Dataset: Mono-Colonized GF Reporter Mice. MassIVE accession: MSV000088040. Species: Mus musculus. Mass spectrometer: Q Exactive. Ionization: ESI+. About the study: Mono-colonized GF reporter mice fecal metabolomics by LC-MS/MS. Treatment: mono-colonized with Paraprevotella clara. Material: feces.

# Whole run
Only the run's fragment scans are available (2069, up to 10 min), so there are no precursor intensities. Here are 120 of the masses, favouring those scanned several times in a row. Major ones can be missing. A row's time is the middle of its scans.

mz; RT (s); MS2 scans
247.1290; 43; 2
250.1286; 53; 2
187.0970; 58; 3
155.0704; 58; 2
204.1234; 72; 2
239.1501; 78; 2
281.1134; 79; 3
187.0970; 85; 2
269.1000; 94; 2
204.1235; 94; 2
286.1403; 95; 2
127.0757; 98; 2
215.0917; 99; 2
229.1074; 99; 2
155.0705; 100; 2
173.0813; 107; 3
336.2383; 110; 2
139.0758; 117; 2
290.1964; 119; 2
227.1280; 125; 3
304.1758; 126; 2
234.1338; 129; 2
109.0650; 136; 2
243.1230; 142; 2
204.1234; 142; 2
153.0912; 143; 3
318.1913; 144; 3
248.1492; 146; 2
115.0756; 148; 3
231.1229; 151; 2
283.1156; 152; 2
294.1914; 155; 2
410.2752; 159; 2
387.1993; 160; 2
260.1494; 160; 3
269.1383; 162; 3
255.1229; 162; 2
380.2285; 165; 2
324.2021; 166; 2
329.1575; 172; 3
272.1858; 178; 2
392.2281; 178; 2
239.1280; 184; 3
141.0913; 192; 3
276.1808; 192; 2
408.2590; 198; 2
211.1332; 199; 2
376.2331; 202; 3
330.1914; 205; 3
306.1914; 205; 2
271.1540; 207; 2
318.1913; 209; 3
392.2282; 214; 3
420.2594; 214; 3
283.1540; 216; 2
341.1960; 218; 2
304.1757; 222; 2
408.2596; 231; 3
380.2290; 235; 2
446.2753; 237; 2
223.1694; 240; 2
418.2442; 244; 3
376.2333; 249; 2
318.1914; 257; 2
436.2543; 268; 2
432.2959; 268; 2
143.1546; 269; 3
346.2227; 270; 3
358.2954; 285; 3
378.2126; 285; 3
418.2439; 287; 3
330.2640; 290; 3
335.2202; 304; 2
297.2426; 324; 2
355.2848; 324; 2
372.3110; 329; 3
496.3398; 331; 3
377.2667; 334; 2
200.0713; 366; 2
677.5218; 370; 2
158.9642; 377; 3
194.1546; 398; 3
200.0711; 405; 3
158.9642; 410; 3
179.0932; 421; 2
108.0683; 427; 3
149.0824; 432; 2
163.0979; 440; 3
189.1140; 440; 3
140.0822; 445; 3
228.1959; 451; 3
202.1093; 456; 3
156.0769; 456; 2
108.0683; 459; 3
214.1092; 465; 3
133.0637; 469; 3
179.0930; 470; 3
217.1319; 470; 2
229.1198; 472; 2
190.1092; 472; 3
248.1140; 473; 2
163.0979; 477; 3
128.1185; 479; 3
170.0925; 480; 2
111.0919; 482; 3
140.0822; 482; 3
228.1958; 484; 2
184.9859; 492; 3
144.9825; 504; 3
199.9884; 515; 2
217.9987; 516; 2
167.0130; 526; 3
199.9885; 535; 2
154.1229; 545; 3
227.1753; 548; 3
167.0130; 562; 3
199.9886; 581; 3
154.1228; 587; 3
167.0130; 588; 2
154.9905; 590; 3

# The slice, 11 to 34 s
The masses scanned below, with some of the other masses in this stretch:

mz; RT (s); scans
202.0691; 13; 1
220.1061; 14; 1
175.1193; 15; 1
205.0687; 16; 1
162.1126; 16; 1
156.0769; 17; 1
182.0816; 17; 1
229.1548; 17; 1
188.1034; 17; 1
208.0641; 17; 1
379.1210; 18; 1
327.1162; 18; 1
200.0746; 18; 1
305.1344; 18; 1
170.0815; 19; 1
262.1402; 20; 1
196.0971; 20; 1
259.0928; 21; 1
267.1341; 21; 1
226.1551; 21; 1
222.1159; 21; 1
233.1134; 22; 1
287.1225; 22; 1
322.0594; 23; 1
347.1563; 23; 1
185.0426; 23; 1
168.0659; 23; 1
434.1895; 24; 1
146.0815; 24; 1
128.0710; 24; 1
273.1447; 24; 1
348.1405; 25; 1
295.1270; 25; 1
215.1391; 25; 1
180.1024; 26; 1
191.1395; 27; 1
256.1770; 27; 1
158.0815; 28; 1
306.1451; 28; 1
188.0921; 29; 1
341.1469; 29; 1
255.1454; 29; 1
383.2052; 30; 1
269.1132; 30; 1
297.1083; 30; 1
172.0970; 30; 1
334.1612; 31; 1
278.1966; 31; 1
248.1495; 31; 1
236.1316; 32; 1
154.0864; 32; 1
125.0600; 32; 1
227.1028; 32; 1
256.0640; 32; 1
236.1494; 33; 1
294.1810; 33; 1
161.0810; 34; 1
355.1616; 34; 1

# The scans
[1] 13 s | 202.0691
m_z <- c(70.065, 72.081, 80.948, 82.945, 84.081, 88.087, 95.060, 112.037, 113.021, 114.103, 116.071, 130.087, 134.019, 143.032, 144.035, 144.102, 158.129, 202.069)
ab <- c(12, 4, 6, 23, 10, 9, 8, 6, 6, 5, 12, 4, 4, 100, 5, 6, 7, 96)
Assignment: Assigned ions: 143.032 C4H8NaO4+, 70.065 C4H8N+. C6H13NNaO5+; most likely C6H13NO5 as [M+Na]+. No structure assigned.

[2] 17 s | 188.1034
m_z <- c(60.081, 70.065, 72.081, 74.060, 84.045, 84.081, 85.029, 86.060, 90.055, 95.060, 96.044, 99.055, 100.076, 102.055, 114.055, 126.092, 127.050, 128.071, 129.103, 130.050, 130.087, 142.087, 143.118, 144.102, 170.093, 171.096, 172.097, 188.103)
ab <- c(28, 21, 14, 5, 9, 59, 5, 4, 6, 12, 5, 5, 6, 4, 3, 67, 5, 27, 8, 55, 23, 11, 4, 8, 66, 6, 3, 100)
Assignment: Mass differences fit H2O to 170.093. Fragment formulas: 170.093 C7H12N3O2+, 130.050 C5H8NO3+, 84.081 C5H10N+. Best ion formula, uncertain: C7H14N3O3+.

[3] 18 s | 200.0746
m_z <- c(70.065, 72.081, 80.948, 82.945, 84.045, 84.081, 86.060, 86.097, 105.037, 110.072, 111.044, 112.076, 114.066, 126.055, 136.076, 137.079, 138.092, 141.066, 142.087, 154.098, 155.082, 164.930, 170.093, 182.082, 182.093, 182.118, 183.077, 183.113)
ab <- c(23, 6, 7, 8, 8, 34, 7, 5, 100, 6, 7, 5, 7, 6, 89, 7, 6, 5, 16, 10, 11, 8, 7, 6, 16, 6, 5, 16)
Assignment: By mass alone: 154.098 C7H12N3O+, 142.087 C7H12NO2+, 136.076 C8H10NO+, 84.081 C5H10N+, 70.065 C4H8N+. Often a marker: 136.076 (tyrosine immonium), 84.081 (lysine or pipecolate immonium), 70.065 (proline immonium); isomers are possible. Tentative formulas, best first: C9H14NO2S+ 0.37.

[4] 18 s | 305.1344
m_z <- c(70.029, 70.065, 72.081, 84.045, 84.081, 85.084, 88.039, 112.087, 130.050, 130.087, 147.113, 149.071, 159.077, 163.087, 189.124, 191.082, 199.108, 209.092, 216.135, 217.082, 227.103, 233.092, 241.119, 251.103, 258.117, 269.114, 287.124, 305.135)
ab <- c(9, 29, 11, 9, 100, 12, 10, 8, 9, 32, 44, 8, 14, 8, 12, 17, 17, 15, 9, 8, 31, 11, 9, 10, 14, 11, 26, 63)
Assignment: Assigned product ions: 287.124 C12H19N2O6+, 227.103 C10H15N2O4+, 147.113 C6H15N2O2+, 130.087 C6H12NO2+, 84.081 C5H10N+, 70.065 C4H8N+. C12H21N2O7+; most likely C12H20N2O7 as [M+H]+. No structure assigned. Likely class: Carboxylic acids and derivatives.
Structure candidates for C12H20N2O7 [M+H]+, most likely first:
CC(=O)NC(CCCCNC(CC(=O)O)C(=O)O)C(=O)O (0.12)
something else (0.88)

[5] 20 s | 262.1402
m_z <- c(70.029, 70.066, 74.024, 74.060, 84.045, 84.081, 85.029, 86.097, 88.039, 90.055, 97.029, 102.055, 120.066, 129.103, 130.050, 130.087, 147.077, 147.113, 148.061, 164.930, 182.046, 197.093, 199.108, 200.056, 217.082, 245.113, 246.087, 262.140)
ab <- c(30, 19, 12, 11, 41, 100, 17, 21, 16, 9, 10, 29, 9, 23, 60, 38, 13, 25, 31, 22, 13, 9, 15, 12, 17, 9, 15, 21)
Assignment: Peaks explained: 130.050 C5H8NO3+, 84.081 C5H10N+. C10H20N3O5+; most likely C10H19N3O5 as [M+H]+. No structure assigned.

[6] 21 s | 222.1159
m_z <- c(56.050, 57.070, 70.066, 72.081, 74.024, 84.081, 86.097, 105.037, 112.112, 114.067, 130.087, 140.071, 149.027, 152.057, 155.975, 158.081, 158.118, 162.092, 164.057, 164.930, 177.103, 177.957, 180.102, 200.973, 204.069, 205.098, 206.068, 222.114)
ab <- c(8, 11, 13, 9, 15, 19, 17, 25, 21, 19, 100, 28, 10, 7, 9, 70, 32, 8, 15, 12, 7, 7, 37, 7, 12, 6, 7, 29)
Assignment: Assigned product ions: 158.118 C8H16NO2+, 158.081 C7H12NO3+, 140.071 C7H10NO2+, 130.087 C6H12NO2+, 112.112 C7H14N+, 105.037 C4H9OS+. Best ion formula, uncertain: C9H20NO3S+. Likely class: Carboxylic acids and derivatives.

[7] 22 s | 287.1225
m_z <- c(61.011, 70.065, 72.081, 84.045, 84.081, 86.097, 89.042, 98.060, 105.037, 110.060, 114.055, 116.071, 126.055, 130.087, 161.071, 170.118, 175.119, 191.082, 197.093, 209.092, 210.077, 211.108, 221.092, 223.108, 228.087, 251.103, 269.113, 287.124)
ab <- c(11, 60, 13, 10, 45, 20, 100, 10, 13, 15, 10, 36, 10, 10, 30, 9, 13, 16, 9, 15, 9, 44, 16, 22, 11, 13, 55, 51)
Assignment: By mass alone: 116.071 C5H10NO2+, 110.060 C6H8NO+, 86.097 C5H12N+, 84.081 C5H10N+, 70.065 C4H8N+. Often a marker: 86.097 (leucine or isoleucine immonium), 84.081 (lysine or pipecolate immonium), 70.065 (proline immonium); isomers are possible.

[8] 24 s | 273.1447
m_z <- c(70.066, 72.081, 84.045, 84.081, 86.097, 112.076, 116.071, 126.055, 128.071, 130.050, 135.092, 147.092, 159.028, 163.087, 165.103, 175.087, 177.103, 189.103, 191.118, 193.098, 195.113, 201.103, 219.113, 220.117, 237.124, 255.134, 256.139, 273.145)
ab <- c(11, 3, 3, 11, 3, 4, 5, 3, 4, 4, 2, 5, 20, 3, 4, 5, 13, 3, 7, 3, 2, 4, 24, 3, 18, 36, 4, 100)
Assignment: Fragment formulas: 255.134 C12H19N2O4+, 237.124 C12H17N2O3+, 219.113 C12H15N2O2+. C12H21N2O5+; most likely C12H20N2O5 as [M+H]+. No structure assigned. Likely class: Diazines.
Structure candidates for C12H20N2O5 [M+H]+, most likely first:
4-[5-(3,4-dihydroxybutyl)pyrazin-2-yl]butane-1,2,3-triol, OCC(O)CCc1cnc(CC(O)C(O)CO)cn1 (0.06)
1-[6-(4-hydroxybutyl)pyrazin-2-yl]butane-1,2,3,4-tetrol, OCCCCc1cncc(C(O)C(O)C(O)CO)n1 (0.05)
something else (0.89)

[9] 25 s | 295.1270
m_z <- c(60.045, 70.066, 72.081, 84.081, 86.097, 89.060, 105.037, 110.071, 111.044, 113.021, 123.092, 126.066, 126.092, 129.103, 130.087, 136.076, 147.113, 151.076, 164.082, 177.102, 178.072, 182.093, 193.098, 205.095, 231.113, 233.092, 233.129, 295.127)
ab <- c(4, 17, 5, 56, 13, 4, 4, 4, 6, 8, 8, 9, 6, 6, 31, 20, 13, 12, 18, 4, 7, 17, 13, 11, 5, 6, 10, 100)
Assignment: Elutes with scan 8, and together they fit one molecule, C12H20N2O5, as [M+H]+ there and [M+Na]+ here. The ion is then C12H20N2NaO5+.

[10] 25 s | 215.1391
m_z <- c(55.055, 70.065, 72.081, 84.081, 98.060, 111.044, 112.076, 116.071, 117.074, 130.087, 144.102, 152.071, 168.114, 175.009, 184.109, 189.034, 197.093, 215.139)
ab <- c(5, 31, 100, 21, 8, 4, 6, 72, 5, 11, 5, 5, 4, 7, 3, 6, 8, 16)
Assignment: Diagnostic: 72.081 valine immonium, 70.065 pyrrolinium (proline/pyrrolidine immonium). Level 3: C10H18N2O3 | [M+H]+ | Valylproline or isomer | N1(C(=O)C(N)C(C)C)CCCC1C(=O)O. Belongs to Organic acids and derivatives / Carboxylic acids and derivatives.

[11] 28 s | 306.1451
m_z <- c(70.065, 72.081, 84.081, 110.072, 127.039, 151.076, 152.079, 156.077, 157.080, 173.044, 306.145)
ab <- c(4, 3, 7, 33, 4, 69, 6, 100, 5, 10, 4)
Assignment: Peaks explained: 156.077 C6H10N3O2+, 151.076 C9H11O2+, 110.072 C5H8N3+, 84.081 C5H10N+. C15H20N3O4+; most likely C15H19N3O4 as [M+H]+. No structure assigned. Likely class: Carboxylic acids and derivatives.
Structure candidates for C15H19N3O4 [M+H]+, most likely first:
COc1cc(C(C)NC(Cc2cnc[nH]2)C(=O)O)ccc1O (in silico) (0.16)
something else (0.84)

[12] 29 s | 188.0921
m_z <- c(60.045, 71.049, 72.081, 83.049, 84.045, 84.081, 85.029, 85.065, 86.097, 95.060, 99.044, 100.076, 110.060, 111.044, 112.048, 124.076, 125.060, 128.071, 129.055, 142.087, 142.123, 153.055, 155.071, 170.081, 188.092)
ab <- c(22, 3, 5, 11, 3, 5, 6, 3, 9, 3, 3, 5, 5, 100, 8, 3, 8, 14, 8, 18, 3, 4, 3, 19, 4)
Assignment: Assigned ions: 170.081 C8H12NO3+, 111.044 C6H7O2+, 60.045 C2H6NO+. Ion formula C8H14NO4+; adduct and structure open.

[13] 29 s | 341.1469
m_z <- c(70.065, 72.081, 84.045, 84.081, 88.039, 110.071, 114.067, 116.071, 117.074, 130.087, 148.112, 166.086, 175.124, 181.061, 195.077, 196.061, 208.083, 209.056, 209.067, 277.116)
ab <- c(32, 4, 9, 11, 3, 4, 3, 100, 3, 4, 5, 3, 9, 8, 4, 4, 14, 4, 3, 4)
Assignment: Assigned product ions: 116.071 C5H10NO2+, 70.065 C4H8N+. C14H21N4O6+; most likely C14H20N4O6 as [M+H]+. No structure assigned.
Structure candidates, most likely first:
NC(=O)CC(NC(=O)C1CCC(=O)N1)C(=O)N1CCCC1C(=O)O as [M+H]+ (in silico) (0.16)
Glu-Asn-Pro, NC(=O)CC(NC(=O)C(N)CCC(=O)O)C(=O)N1CCCC1C(=O)O as [M+H-H2O]+ (0.04)
something else (0.80)

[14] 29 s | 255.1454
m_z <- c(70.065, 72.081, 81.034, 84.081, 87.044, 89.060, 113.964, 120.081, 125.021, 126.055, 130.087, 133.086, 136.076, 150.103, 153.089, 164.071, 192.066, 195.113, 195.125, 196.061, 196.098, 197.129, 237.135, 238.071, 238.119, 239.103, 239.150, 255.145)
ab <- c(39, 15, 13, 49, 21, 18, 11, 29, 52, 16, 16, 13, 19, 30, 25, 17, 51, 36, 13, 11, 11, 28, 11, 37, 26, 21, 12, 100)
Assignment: Assigned product ions: 197.129 C10H17N2O2+, 195.113 C10H15N2O2+, 150.103 C8H12N3+, 120.081 C8H10N+, 84.081 C5H10N+, 70.065 C4H8N+. C11H19N4O3+; most likely C11H18N4O3 as [M+H]+. No structure assigned. Likely class: Carboxylic acids and derivatives.
Structure candidates for C11H18N4O3 [M+H]+, most likely first:
CC(=O)NC(CCCNc1ncc(C)[nH]1)C(=O)O (in silico) (0.11)
something else (0.89)

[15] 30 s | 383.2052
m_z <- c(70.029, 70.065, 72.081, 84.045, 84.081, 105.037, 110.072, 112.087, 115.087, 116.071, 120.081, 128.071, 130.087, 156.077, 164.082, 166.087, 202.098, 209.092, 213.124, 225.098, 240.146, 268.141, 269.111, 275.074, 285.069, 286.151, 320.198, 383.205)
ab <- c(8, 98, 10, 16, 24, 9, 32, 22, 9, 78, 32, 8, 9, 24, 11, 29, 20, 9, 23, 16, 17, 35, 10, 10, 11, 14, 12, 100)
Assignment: Assigned ions: 268.141 C11H18N5O3+, 116.071 C5H10NO2+, 70.065 C4H8N+. C16H27N6O5+; most likely C16H26N6O5 as [M+H]+. No structure assigned.
Structure candidates for C16H26N6O5 [M+H]+, most likely first:
N=C(N)NCCCC(NC(=O)C1CCC(=O)N1)C(=O)N1CCCC1C(=O)O (in silico) (0.15)
something else (0.85)

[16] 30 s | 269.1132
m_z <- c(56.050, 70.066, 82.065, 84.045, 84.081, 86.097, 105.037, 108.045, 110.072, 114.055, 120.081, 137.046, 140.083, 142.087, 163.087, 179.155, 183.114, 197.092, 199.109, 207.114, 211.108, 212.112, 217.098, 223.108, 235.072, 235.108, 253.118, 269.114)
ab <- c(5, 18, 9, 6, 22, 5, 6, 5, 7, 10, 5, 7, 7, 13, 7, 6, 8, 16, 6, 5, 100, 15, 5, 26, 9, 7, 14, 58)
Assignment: Fragments: 223.108 C11H15N2O3+, 211.108 C10H15N2O3+, 84.081 C5H10N+, 70.066 C4H8N+. C12H17N2O5+; most likely C12H16N2O5 as [M+H]+. No structure assigned. Likely class: Carboxylic acids and derivatives.

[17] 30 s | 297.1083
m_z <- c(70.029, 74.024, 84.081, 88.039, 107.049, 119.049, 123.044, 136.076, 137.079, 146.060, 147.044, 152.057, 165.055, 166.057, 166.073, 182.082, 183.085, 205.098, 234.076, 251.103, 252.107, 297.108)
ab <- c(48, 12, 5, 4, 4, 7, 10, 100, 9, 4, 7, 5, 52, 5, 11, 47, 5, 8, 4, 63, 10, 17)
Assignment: Mass differences fit CH2O2 to 251.103. Fragments: 251.103 C12H15N2O4+, 136.076 C8H10NO+. [M+H]+ of C13H16N2O6; best candidate, uncertain: NC(CC(=O)NC(Cc1ccc(O)cc1)C(=O)O)C(=O)O.
Structure candidates for C13H16N2O6 [M+H]+, most likely first:
NC(CC(=O)NC(Cc1ccc(O)cc1)C(=O)O)C(=O)O (0.62)
Aspartyltyrosine, NC(CC(=O)O)C(=O)NC(Cc1ccc(O)cc1)C(=O)O (0.09)
something else (0.29)

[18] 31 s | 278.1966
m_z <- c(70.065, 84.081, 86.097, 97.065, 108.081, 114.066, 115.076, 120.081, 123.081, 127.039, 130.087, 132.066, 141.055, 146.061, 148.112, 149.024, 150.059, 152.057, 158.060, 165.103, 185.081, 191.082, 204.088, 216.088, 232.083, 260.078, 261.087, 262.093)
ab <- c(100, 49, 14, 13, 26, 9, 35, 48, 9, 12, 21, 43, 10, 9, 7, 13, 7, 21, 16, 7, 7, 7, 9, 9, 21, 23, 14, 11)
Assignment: By mass alone: 132.066 C5H10NO3+, 130.087 C6H12NO2+, 115.076 C6H11O2+, 84.081 C5H10N+, 70.065 C4H8N+. Often a marker: 84.081 (lysine or pipecolate immonium), 70.065 (proline immonium); isomers are possible. Tentative formulas, best first: C13H28NO5+ 0.60.

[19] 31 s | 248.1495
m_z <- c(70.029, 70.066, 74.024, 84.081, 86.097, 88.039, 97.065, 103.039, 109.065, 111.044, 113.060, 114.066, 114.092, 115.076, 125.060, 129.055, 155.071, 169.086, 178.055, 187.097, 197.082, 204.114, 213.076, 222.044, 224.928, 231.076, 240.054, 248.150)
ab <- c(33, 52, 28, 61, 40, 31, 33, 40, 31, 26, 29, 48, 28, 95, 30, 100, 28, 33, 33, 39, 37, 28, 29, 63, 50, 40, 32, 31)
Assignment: Mass differences fit C6H10O5 to 86.097. Best ion formula, uncertain: C11H22NO5+.

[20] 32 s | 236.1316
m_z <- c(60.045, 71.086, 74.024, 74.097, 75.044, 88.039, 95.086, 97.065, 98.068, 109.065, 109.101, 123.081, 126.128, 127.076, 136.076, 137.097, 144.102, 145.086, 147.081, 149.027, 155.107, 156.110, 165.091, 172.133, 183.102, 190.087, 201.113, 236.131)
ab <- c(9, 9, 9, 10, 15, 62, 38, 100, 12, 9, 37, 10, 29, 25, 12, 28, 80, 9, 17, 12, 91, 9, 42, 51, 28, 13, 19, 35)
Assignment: Tentative formulas, best first: C10H22NO3S+ 0.77. If right, neutral C10H21NO3S, [M+H]+. If C10H22NO3S+: fragments: 172.133 C9H18NO2+, 155.107 C9H15O2+, 144.102 C7H14NO2+, 97.065 C6H9O+, 95.086 C7H11+, 88.039 C3H6NO2+.

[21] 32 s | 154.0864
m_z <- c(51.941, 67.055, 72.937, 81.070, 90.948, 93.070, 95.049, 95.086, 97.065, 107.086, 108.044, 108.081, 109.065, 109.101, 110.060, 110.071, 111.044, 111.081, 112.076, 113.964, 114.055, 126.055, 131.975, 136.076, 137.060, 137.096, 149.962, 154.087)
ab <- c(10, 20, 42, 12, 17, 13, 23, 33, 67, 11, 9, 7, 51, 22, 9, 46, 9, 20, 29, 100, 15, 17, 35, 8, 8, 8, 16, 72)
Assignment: Mass differences fit C2H4 to 126.055, C2H2O to 112.076, HNCO to 111.081, CH3NO to 109.065. Fragment formulas: 109.065 C7H9O+, 97.065 C6H9O+. Ion formula C8H12NO2+; adduct and structure open.

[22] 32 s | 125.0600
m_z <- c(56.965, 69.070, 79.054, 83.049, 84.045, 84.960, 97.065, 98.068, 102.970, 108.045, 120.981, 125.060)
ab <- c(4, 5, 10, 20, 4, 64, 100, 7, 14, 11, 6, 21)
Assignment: Fragments: 97.065 C6H9O+, 83.049 C5H7O+, 79.054 C6H7+, 69.070 C5H9+. Ion formula C7H9O2+; adduct and structure open.

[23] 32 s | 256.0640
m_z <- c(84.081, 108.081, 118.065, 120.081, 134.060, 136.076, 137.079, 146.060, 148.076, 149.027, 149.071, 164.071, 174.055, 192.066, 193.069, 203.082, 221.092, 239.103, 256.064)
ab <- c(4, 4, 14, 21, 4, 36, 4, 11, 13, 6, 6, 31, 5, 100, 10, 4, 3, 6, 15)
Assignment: Tentative formulas, best first: C11H14NO4S+ 0.76. If right, neutral C11H13NO4S, [M+H]+. If C11H14NO4S+: assigned ions: 192.066 C10H10NO3+, 164.071 C9H10NO2+, 148.076 C9H10NO+, 136.076 C8H10NO+, 120.081 C8H10N+, 118.065 C8H8N+.

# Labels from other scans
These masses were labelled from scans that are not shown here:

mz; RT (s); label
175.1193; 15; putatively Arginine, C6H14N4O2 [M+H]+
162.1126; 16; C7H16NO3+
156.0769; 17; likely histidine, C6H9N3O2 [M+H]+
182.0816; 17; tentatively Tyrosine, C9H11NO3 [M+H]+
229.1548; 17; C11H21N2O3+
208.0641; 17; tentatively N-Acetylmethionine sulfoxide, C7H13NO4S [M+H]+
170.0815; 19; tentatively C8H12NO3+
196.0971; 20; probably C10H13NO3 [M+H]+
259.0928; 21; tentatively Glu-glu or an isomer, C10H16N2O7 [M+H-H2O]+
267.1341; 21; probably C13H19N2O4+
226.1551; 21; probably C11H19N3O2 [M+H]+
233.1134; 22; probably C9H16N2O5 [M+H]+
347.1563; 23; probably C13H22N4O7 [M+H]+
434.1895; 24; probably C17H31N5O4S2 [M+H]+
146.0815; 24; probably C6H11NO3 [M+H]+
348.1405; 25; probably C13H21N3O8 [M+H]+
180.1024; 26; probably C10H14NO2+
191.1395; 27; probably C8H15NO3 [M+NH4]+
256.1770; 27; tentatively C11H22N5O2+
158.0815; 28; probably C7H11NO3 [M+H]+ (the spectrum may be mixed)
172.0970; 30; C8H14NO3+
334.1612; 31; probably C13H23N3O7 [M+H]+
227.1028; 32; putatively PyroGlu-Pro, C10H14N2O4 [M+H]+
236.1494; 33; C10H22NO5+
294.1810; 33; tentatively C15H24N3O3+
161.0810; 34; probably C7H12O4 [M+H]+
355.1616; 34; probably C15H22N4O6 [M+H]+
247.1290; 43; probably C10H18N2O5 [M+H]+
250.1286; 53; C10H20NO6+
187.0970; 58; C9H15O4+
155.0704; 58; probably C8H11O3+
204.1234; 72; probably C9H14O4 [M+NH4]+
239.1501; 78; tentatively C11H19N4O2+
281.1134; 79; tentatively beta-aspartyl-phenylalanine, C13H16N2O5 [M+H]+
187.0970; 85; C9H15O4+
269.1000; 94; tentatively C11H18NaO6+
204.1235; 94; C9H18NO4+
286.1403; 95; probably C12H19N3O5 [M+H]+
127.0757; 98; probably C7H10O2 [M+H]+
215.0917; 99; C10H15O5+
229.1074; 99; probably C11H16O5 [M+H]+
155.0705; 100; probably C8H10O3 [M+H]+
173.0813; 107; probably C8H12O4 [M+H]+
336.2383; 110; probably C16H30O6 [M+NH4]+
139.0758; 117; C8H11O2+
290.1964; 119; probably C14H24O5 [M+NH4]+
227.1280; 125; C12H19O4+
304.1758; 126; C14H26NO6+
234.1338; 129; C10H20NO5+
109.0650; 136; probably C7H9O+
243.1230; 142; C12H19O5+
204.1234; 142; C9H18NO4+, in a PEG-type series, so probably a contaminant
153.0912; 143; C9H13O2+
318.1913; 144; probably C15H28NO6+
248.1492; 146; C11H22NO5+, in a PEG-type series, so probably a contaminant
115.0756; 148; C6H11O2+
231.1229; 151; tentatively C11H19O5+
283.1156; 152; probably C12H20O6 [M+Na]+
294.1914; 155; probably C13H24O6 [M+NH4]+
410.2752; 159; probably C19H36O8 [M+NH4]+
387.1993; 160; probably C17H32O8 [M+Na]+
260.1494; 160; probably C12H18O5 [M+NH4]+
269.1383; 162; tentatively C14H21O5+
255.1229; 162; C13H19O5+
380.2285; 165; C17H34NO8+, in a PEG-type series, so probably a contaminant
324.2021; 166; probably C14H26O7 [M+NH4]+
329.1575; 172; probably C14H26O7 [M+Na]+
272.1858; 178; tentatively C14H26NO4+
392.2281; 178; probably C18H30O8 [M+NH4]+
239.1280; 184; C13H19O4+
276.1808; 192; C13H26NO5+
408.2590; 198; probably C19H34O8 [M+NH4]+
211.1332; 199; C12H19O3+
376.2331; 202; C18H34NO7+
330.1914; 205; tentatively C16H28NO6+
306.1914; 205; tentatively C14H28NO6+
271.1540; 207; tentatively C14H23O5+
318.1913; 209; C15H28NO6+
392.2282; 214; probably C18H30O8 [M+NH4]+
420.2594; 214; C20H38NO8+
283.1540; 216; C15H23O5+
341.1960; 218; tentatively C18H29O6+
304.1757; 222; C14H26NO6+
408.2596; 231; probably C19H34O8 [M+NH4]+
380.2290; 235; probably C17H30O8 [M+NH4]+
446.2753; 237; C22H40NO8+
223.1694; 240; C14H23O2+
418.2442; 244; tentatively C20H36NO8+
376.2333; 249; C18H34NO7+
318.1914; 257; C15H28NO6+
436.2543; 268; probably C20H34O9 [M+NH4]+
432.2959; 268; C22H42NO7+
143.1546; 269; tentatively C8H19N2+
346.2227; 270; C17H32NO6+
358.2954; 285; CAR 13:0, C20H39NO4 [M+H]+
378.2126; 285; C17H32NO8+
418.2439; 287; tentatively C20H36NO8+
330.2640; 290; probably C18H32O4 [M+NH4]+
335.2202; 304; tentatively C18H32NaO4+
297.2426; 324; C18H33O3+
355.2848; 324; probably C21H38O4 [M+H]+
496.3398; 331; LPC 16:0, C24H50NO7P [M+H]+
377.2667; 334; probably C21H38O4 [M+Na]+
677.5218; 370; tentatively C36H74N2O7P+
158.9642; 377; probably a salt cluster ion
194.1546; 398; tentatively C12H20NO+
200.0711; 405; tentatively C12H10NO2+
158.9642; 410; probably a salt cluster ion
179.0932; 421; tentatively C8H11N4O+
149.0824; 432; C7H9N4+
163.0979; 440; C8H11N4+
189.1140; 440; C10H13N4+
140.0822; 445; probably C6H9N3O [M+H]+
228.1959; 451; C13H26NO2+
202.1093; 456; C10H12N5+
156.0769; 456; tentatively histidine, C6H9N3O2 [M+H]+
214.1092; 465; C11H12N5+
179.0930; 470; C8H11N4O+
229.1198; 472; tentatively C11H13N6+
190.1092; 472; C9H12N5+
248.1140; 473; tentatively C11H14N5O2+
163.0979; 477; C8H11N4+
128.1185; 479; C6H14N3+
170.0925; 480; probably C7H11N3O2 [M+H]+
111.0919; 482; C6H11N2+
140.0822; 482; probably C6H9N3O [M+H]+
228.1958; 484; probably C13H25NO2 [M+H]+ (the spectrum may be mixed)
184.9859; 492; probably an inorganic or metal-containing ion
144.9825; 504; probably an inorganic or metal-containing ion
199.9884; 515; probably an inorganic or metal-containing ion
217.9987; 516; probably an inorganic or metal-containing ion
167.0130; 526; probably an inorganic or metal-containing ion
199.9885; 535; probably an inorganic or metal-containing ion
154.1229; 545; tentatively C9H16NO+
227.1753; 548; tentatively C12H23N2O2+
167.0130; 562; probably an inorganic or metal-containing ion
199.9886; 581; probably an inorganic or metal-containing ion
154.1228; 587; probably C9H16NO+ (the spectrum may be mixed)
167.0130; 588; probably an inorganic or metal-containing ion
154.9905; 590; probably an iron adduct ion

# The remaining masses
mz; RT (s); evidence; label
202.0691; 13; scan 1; probably C6H13NO5 [M+Na]+
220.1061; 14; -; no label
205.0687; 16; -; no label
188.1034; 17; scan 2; tentatively C7H14N3O3+
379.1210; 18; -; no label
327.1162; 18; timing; probably [M+Na]+ of the molecule that gives 305.1344 (C12H20N2O7)
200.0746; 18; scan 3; no label
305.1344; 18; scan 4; probably C12H20N2O7 [M+H]+
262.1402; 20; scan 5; probably C10H19N3O5 [M+H]+
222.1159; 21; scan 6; tentatively C9H20NO3S+
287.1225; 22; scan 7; no label
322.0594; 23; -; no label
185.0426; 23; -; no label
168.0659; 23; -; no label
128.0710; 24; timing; probably [M+H-H2O]+ of the molecule that gives 146.0815 (C6H11NO3)
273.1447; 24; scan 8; probably C12H20N2O5 [M+H]+
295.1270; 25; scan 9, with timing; probably [M+Na]+ of the molecule that gives 273.1447 (C12H20N2O5)
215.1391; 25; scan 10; tentatively Valylproline or an isomer, C10H18N2O3 [M+H]+
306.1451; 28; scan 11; probably C15H19N3O4 [M+H]+
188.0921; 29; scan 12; C8H14NO4+
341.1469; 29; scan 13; probably C14H20N4O6 [M+H]+
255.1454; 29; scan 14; probably C11H18N4O3 [M+H]+
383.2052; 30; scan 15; probably C16H26N6O5 [M+H]+
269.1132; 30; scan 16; probably C12H16N2O5 [M+H]+
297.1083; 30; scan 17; tentatively NC(CC(=O)NC(Cc1ccc(O)cc1)C(=O)O)C(=O)O, C13H16N2O6 [M+H]+
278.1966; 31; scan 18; no label
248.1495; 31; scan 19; tentatively C11H22NO5+
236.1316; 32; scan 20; no label
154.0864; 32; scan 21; C8H12NO2+
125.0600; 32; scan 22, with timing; probably [M+H-2H2O]+ of the molecule that gives 161.0810 (C7H12O4)
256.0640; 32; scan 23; no label
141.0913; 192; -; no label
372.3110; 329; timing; probably [M+NH4]+ of the molecule that gives 355.2848 (C21H38O4)
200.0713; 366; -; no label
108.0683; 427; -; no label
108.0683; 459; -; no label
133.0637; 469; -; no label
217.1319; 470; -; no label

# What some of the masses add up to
- At 18 s, 2 masses probably come from one molecule, C12H20N2O7: 305.1344 [M+H]+ and 327.1162 [M+Na]+.
- At 24 s, 2 masses probably come from one molecule, C6H11NO3: 146.0815 [M+H]+ and 128.0710 [M+H-H2O]+.
- At 24 s, 2 masses probably come from one molecule, C12H20N2O5: 273.1447 [M+H]+ and 295.1270 [M+Na]+.
- At 34 s, 2 masses probably come from one molecule, C7H12O4: 161.0810 [M+H]+ and 125.0600 [M+H-2H2O]+.
- At 324 s, 2 masses probably come from one molecule, C21H38O4: 355.2848 [M+H]+ and 372.3110 [M+NH4]+.